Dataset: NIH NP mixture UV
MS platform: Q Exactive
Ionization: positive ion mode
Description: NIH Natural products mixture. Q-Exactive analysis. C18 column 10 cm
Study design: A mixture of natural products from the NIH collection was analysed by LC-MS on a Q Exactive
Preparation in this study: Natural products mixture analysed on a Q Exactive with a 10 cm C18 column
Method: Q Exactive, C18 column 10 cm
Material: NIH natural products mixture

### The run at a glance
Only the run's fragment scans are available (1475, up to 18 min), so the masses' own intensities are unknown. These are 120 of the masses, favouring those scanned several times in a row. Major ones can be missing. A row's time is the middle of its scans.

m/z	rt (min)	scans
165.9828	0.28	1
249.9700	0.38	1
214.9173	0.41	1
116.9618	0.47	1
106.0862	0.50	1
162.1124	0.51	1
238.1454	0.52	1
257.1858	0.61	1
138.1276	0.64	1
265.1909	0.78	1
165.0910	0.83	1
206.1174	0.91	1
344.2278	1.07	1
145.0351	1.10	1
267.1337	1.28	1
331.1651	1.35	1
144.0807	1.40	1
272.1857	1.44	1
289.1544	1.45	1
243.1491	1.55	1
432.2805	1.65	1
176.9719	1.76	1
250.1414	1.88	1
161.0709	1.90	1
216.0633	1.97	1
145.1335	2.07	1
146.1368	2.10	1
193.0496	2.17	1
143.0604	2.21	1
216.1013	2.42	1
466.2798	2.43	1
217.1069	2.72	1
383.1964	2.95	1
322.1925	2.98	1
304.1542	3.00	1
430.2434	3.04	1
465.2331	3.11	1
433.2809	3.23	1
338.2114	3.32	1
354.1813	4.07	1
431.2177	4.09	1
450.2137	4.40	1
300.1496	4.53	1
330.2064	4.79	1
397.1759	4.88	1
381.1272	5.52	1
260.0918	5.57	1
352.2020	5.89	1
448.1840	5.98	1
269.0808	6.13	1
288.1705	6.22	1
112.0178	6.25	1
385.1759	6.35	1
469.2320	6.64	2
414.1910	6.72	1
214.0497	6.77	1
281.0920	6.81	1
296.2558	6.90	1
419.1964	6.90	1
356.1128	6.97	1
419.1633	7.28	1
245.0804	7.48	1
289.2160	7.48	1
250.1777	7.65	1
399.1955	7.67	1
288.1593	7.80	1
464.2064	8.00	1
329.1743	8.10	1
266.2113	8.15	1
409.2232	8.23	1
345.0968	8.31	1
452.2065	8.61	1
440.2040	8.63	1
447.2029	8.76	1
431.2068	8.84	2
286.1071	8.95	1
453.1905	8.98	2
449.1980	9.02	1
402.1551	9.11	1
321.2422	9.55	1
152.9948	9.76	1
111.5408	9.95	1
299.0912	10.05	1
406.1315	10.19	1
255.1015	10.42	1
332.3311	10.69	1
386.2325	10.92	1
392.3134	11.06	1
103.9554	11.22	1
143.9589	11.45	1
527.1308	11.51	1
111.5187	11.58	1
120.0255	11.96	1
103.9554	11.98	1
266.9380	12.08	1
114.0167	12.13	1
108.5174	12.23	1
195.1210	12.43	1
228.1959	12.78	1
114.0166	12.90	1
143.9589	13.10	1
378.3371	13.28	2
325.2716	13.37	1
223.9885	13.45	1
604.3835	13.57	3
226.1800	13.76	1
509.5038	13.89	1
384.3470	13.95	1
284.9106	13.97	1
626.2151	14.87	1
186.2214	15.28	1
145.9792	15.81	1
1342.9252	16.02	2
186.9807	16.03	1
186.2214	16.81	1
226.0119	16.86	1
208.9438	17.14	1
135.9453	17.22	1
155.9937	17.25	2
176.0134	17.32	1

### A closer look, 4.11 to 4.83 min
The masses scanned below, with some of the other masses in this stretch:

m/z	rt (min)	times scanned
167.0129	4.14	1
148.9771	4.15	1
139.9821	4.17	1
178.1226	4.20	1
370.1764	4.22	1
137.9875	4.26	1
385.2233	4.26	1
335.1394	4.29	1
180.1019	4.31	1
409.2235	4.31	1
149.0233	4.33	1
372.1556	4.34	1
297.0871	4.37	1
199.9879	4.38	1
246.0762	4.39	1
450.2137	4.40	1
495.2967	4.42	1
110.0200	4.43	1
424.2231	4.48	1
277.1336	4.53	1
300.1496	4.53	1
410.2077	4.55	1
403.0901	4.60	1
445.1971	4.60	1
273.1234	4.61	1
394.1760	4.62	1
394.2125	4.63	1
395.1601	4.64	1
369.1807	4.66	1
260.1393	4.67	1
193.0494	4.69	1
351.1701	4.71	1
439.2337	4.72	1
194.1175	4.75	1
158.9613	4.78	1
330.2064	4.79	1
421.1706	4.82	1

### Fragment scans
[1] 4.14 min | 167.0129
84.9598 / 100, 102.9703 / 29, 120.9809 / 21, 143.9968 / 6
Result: Reads as inorganic or metal-containing ion. Confidence 0.80.

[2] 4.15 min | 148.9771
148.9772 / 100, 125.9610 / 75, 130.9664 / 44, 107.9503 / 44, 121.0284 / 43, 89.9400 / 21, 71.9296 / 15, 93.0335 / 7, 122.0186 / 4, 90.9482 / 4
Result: Reads as inorganic or metal-containing ion. Confidence 0.80.

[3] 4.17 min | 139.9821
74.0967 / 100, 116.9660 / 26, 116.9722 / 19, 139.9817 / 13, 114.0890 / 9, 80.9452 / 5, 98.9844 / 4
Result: Reads as inorganic or metal-containing ion. Confidence 0.80.

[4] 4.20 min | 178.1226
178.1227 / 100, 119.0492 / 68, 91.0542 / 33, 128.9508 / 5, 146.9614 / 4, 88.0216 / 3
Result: The ion is C11H16NO+. Confidence 1.00.
Peaks:
178.1227: C11H16NO+ precursor
119.0492: C8H7O+
91.0542: C7H7+

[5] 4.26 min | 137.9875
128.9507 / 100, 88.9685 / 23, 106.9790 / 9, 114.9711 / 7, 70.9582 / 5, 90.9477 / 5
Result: Reads as inorganic or metal-containing ion. Confidence 0.80.

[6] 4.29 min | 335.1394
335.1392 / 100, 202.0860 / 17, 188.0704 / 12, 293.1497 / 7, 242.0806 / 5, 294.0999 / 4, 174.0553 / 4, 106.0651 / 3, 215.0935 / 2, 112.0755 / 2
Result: Unknown.

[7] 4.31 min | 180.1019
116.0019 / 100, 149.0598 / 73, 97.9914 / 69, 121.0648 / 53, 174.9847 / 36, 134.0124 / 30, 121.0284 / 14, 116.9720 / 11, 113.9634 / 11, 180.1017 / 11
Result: The ion is C10H14NO2+. Much of the strong signal is not assigned to this ion.

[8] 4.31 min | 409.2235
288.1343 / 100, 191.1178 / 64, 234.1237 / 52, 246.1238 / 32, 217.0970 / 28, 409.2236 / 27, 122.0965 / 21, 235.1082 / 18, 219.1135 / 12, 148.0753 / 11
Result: Ion C23H29N4O3+, likely [M+H]+ of C23H28N4O3; structure open. Confidence 1.00.
Peaks:
409.2236: C23H29N4O3+ precursor
288.1343: C15H18N3O3+
246.1238: C13H16N3O2+
235.1082: C12H15N2O3+
234.1237: C12H16N3O2+
219.1135: C12H15N2O2+
217.0970: C12H13N2O2+
191.1178: C11H15N2O+
148.0753: C9H10NO+
122.0965: C8H12N+
Possible structures for C23H28N4O3 [M+H]+ (probability):
Cc1ccc(NC(=O)CCNC(=O)N2CC3CC(C2)c2cccc(=O)n2C3)c(C)c1 0.06
Cc1ccc(C)c(NC(=O)CCNC(=O)N2CC3CC(C2)c2cccc(=O)n2C3)c1 0.04
not listed 0.90

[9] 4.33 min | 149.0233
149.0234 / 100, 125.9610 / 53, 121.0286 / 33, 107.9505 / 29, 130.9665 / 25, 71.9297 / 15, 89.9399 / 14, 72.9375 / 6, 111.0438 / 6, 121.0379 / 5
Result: Reads as inorganic or metal-containing ion. Confidence 0.80.

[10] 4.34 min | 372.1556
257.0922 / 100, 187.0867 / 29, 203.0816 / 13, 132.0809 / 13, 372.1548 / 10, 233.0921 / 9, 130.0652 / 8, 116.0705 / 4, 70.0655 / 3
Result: [M+H]+ of C19H21N3O5; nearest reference O=C(O)C1CCCN1C(=O)CCN1C(=O)C2Cc3ccccc3CN2C1=O, or a close isomer. Alternative with the same formula: O=C(O)C1CCCN1C(=O)CCn1c(O)c2n(c1=O)Cc1ccccc1C2. (Organic acids and derivatives / Carboxylic acids and derivatives).
Peaks:
372.1548: C19H22N3O5+ precursor
257.0922: C14H13N2O3+
233.0921: C12H13N2O3+
203.0816: C11H11N2O2+
187.0867: C11H11N2O+
132.0809: C9H10N+
130.0652: C9H8N+
116.0705: C5H10NO2+

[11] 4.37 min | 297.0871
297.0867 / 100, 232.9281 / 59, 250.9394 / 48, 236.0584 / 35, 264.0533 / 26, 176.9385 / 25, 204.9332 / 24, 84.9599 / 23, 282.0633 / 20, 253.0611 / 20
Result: Best ion formula, uncertain: C16H13N2O4+. The call may need more than this one scan.

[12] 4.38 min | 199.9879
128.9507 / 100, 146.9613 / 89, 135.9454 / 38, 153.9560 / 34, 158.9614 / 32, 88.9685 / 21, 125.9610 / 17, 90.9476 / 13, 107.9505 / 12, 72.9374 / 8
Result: Reads as inorganic or metal-containing ion. Confidence 0.80.

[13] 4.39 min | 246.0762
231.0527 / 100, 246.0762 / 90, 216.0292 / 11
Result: Ion C13H12NO4+, likely [M+H]+ of C13H11NO4; structure open. Confidence 0.94.
Peaks:
246.0762: C13H12NO4+ precursor
231.0527: C12H9NO4+•
216.0292: C11H6NO4+
Possible structures for C13H11NO4 [M+H]+ (probability):
Haplopine, COc1c2ccoc2nc2c(OC)c(O)ccc12 0.44
4,7-Dimethoxyfuro[2,3-b]quinolin-8-ol, COc1ccc2c(OC)c3ccoc3nc2c1O 0.05
COc1cc2c(OC)c3ccoc3nc2cc1O 0.04
not listed 0.47

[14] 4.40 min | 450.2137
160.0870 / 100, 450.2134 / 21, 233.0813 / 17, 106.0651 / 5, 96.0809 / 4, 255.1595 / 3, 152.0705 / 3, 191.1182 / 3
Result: C24H27N5O4, [M+H]+: O=C(CCCCCNC(=O)N1CCn2c1nc1ccccc12)NC(C(=O)O)c1ccccc1 or an isomer (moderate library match).
Peaks:
450.2134: C24H28N5O4+ precursor
160.0870: C9H10N3+
152.0705: C8H10NO2+
106.0651: C7H8N+
96.0809: C6H10N+

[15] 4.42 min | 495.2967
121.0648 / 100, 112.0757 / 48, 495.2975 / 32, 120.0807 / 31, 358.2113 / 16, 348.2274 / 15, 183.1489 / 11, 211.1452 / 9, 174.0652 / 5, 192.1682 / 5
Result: [M+H]+ of C28H38N4O4; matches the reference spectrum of COc1ccc(CNC(=O)C(NC(=O)C2CCN(C(=O)C(N)Cc3ccccc3)CC2)C(C)C)cc1.
Peaks:
495.2975: C28H39N4O4+ precursor
348.2274: C19H30N3O3+ from *N1CCC(C(=O)NC(C(=O)NCc2ccc(OC)cc2)C(C)C)CC1
183.1489: C10H19N2O+
121.0648: C8H9O+ methoxybenzyl
120.0807: C8H10N+ phenylalanine immonium
112.0757: C6H10NO+

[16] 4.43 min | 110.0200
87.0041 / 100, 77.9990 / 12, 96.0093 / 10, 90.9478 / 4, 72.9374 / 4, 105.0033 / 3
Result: Reads as inorganic or metal-containing ion. Confidence 0.92.

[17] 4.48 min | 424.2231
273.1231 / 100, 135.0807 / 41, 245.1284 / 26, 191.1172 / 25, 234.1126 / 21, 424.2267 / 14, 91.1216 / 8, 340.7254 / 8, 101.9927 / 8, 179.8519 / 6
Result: Ion C24H30N3O4+, likely [M+H]+ of C24H29N3O4; structure open. Confidence 0.99. Likely class: Lupin alkaloids.
Peaks:
424.2267: C24H30N3O4+ precursor
273.1231: C15H17N2O3+
245.1284: C14H17N2O2+
234.1126: C13H16NO3+
191.1172: C11H15N2O+
135.0807: C9H11O+
Possible structures for C24H29N3O4 [M+H]+ (probability):
COc1ccccc1CCNC(=O)CCC(=O)N1CC2CC(C1)c1cccc(=O)n1C2 0.19
COc1ccc(CCNC(=O)CCC(=O)N2CC3CC(C2)c2cccc(=O)n2C3)cc1 0.08
not listed 0.73

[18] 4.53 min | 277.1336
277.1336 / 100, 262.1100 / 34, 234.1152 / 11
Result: The ion is C18H17N2O+. Confidence 1.00. Likely class: Indoles and derivatives.
Peaks:
277.1336: C18H17N2O+ precursor
262.1100: C17H14N2O+•
234.1152: C16H14N2+•

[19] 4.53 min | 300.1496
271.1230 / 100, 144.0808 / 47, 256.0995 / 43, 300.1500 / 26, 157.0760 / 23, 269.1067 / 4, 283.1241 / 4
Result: Formula C20H17N3, ion [M+H]+. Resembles Komarovicine (c1cnc2c(C3NCCc4c3[nH]c3ccccc43)cccc2c1) but not peak for peak; possibly an isomer.
Peaks:
300.1500: C20H18N3+ precursor
271.1230: C19H15N2+
269.1067: C19H13N2+
256.0995: C18H12N2+•
157.0760: C10H9N2+
144.0808: C10H10N+

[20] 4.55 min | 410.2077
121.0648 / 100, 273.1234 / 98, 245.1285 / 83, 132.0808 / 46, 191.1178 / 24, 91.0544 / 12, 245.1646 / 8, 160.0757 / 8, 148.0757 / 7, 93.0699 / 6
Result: [M+H]+ of C23H27N3O4: COc1ccccc1CNC(=O)CCC(=O)N1CC2CC(C1)c1cccc(=O)n1C2, or an isomer much like it. Confidence 0.98. Likely class: Lupin alkaloids.
Peaks:
273.1234: C15H17N2O3+
245.1646: C15H21N2O+
245.1285: C14H17N2O2+
191.1178: C11H15N2O+
160.0757: C10H10NO+
148.0757: C9H10NO+
132.0808: C9H10N+
121.0648: C8H9O+
93.0699: C7H9+
91.0544: C7H7+
Possible structures for C23H27N3O4 [M+H]+ (probability):
COc1ccccc1CNC(=O)CCC(=O)N1CC2CC(C1)c1cccc(=O)n1C2 0.33
not listed 0.67

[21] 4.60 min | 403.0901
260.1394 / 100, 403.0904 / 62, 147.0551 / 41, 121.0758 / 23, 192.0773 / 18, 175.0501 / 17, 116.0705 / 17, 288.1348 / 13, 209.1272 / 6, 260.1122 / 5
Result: No annotation.

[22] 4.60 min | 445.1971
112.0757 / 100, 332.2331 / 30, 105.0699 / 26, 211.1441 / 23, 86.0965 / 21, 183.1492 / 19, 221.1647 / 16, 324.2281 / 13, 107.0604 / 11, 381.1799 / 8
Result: Best ion formula, uncertain: C23H29N2O7+. Confidence 0.54.
Peaks:
381.1799: C22H25N2O4+
221.1647: C13H21N2O+
211.1441: C11H19N2O2+
183.1492: C10H19N2O+
112.0757: C6H10NO+
107.0604: C6H7N2+
105.0699: C8H9+
86.0965: C5H12N+

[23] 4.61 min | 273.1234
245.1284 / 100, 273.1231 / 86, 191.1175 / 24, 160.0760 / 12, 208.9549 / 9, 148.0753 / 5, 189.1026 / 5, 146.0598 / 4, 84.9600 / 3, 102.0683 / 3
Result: The ion is C15H17N2O3+. Possibly formed in the source. Confidence 0.99.
Peaks:
273.1231: C15H17N2O3+ precursor
245.1284: C14H17N2O2+
191.1175: C11H15N2O+
189.1026: C11H13N2O+
160.0760: C10H10NO+
148.0753: C9H10NO+

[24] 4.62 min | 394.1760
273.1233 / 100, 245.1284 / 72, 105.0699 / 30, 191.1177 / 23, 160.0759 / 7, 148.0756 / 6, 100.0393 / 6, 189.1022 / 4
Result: Ion C22H24N3O4+, likely [M+H]+ of C22H23N3O4; structure open. Confidence 0.85.
Peaks:
273.1233: C15H17N2O3+
245.1284: C14H17N2O2+
191.1177: C11H15N2O+
160.0759: C10H10NO+
148.0756: C9H10NO+
105.0699: C8H9+
100.0393: C4H6NO2+

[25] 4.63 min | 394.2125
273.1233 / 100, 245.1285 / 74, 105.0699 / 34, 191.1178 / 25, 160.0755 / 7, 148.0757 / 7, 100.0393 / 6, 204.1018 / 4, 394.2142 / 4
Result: Level 2: C23H27N3O3 | [M+H]+ | CC(NC(=O)CCC(=O)N1CC2CC(C1)c1cccc(=O)n1C2)c1ccccc1 The isomer O=C(CCC(=O)N1CC2CC(C1)c1cccc(=O)n1C2)NCCc1ccccc1 fits about as well.
Peaks:
394.2142: C23H28N3O3+ precursor
273.1233: C15H17N2O3+
245.1285: C14H17N2O2+
204.1018: C12H14NO2+
191.1178: C11H15N2O+
160.0755: C10H10NO+
148.0757: C9H10NO+
105.0699: C8H9+
100.0393: C4H6NO2+

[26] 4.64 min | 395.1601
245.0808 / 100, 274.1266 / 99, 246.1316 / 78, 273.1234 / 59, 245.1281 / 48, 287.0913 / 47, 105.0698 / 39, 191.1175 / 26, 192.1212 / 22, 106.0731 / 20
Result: Best ion formula, uncertain: C22H23N2O5+. Confidence 0.54.
Peaks:
287.0913: C16H15O5+
273.1234: C15H17N2O3+
245.1281: C14H17N2O2+
245.0808: C14H13O4+
191.1175: C11H15N2O+
105.0698: C8H9+
Possible structures for C22H22N2O5 [M+H]+ (probability):
COc1ccc(C(CC(=O)NCc2ccccn2)c2oc(C)cc(=O)c2O)cc1 0.15
COc1ccc(C(CC(=O)NCc2cccnc2)c2oc(C)cc(=O)c2O)cc1 0.10
not listed 0.75

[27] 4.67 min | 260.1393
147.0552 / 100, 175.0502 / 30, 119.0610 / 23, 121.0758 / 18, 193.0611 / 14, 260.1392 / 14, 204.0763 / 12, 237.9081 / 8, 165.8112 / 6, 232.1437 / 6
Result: Ion C14H18N3O2+, likely [M+H]+ of C14H17N3O2; structure open. Confidence 0.89.
Peaks:
260.1392: C14H18N3O2+ precursor
232.1437: C13H18N3O+
204.0763: C10H10N3O2+
175.0502: C9H7N2O2+
147.0552: C8H7N2O+
121.0758: C7H9N2+
119.0610: C7H7N2+

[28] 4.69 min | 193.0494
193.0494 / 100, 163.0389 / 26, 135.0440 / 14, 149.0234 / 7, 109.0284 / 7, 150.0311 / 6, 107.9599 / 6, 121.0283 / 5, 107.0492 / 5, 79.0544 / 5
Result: The ion is C10H9O4+. Confidence 1.00.
Peaks:
193.0494: C10H9O4+ precursor
163.0389: C9H7O3+
150.0311: C8H6O3+•
149.0234: C8H5O3+
135.0440: C8H7O2+
121.0283: C7H5O2+
109.0284: C6H5O2+
107.0492: C7H7O+
79.0544: C6H7+

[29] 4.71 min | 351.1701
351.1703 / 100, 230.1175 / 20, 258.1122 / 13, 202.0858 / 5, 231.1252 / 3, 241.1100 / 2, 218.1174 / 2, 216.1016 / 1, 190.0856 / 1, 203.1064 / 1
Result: Ion C21H23N2O3+, likely [M+H]+ of C21H22N2O3; structure open. Confidence 0.78.
Peaks:
351.1703: C21H23N2O3+ precursor
258.1122: C15H16NO3+
231.1252: C14H17NO2+•
230.1175: C14H16NO2+
218.1174: C13H16NO2+
216.1016: C13H14NO2+
203.1064: C13H15O2+
202.0858: C12H12NO2+
190.0856: C11H12NO2+

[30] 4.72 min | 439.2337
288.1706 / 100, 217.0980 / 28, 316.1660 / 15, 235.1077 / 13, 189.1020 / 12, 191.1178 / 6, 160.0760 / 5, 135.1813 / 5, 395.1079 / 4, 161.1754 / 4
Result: [M+H]+ of C24H30N4O4: COc1cccc(NC(=O)C(NC(=O)N2CC3CC(C2)c2cccc(=O)n2C3)C(C)C)c1, or an isomer much like it. Confidence 0.92. Likely class: Lupin alkaloids.
Peaks:
316.1660: C17H22N3O3+
288.1706: C16H22N3O2+
235.1077: C12H15N2O3+
217.0980: C12H13N2O2+
191.1178: C11H15N2O+
189.1020: C11H13N2O+
160.0760: C10H10NO+
Possible structures for C24H30N4O4 [M+H]+ (probability):
COc1cccc(NC(=O)C(NC(=O)N2CC3CC(C2)c2cccc(=O)n2C3)C(C)C)c1 0.06
COc1ccc(NC(=O)C(NC(=O)N2CC3CC(C2)c2cccc(=O)n2C3)C(C)C)cc1 0.04
not listed 0.90

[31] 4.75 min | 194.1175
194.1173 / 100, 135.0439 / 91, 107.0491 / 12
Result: The ion is C11H16NO2+. Confidence 0.99.
Peaks:
194.1173: C11H16NO2+ precursor
135.0439: C8H7O2+
107.0491: C7H7O+

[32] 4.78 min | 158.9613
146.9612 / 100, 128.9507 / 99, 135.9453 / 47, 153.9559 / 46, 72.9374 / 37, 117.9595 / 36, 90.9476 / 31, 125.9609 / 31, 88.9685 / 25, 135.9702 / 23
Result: Reads as salt cluster ion. Confidence 0.80.

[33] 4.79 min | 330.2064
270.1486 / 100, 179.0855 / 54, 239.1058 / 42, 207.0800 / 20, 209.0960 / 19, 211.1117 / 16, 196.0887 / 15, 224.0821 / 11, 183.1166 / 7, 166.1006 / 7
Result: Best ion formula, uncertain: C20H28NO3+. Confidence 0.75.
Peaks:
270.1486: C17H20NO2+
211.1117: C15H15O+
196.0887: C14H12O+•
183.1166: C14H15+
179.0855: C14H11+

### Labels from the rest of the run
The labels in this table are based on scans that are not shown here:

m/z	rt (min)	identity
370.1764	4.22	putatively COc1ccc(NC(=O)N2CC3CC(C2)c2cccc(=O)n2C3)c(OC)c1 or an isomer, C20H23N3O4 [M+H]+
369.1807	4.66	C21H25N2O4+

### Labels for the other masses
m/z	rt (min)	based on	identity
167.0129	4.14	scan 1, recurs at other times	probably an inorganic or metal-containing ion (perhaps background, or a peak's tail)
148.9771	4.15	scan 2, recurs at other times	probably an inorganic or metal-containing ion (perhaps background, or a peak's tail)
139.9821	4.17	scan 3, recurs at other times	probably an inorganic or metal-containing ion (perhaps background, or a peak's tail)
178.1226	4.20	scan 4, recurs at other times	C11H16NO+ (perhaps background, or a peak's tail)
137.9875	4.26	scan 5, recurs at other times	probably an inorganic or metal-containing ion (perhaps background, or a peak's tail)
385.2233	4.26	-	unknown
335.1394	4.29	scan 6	unknown
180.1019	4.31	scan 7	probably C10H14NO2+ (the spectrum may be mixed)
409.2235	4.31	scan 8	probably C23H28N4O3 [M+H]+
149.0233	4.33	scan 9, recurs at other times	probably an inorganic or metal-containing ion (perhaps background, or a peak's tail)
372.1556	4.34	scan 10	tentatively O=C(O)C1CCCN1C(=O)CCN1C(=O)C2Cc3ccccc3CN2C1=O or an isomer, C19H21N3O5 [M+H]+
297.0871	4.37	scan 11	tentatively C16H13N2O4+
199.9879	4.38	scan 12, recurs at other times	probably an inorganic or metal-containing ion (perhaps background, or a peak's tail)
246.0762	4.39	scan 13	probably C13H11NO4 [M+H]+
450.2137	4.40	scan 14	tentatively O=C(CCCCCNC(=O)N1CCn2c1nc1ccccc12)NC(C(=O)O)c1ccccc1 or an isomer, C24H27N5O4 [M+H]+
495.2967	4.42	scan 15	putatively COc1ccc(CNC(=O)C(NC(=O)C2CCN(C(=O)C(N)Cc3ccccc3)CC2)C(C)C)cc1, C28H38N4O4 [M+H]+
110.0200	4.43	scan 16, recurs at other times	probably an inorganic or metal-containing ion (perhaps background, or a peak's tail)
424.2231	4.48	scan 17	probably C24H29N3O4 [M+H]+
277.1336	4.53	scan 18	C18H17N2O+
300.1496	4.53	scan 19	tentatively Komarovicine or an isomer, C20H17N3 [M+H]+
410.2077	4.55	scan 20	COc1ccccc1CNC(=O)CCC(=O)N1CC2CC(C1)c1cccc(=O)n1C2 or an isomer, C23H27N3O4 [M+H]+
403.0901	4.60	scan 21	unknown
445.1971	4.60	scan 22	tentatively C23H29N2O7+
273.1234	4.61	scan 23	C15H17N2O3+
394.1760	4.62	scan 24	probably C22H23N3O4 [M+H]+
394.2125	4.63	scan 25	putatively CC(NC(=O)CCC(=O)N1CC2CC(C1)c1cccc(=O)n1C2)c1ccccc1 or an isomer, C23H27N3O3 [M+H]+
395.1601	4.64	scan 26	tentatively C22H23N2O5+
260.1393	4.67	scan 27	probably C14H17N3O2 [M+H]+
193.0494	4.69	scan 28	C10H9O4+
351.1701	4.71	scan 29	probably C21H22N2O3 [M+H]+
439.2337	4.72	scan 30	COc1cccc(NC(=O)C(NC(=O)N2CC3CC(C2)c2cccc(=O)n2C3)C(C)C)c1 or an isomer, C24H30N4O4 [M+H]+
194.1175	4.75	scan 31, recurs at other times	C11H16NO2+ (perhaps background, or a peak's tail)
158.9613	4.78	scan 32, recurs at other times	probably a salt cluster ion (perhaps background, or a peak's tail)
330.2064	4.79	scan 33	tentatively C20H28NO3+
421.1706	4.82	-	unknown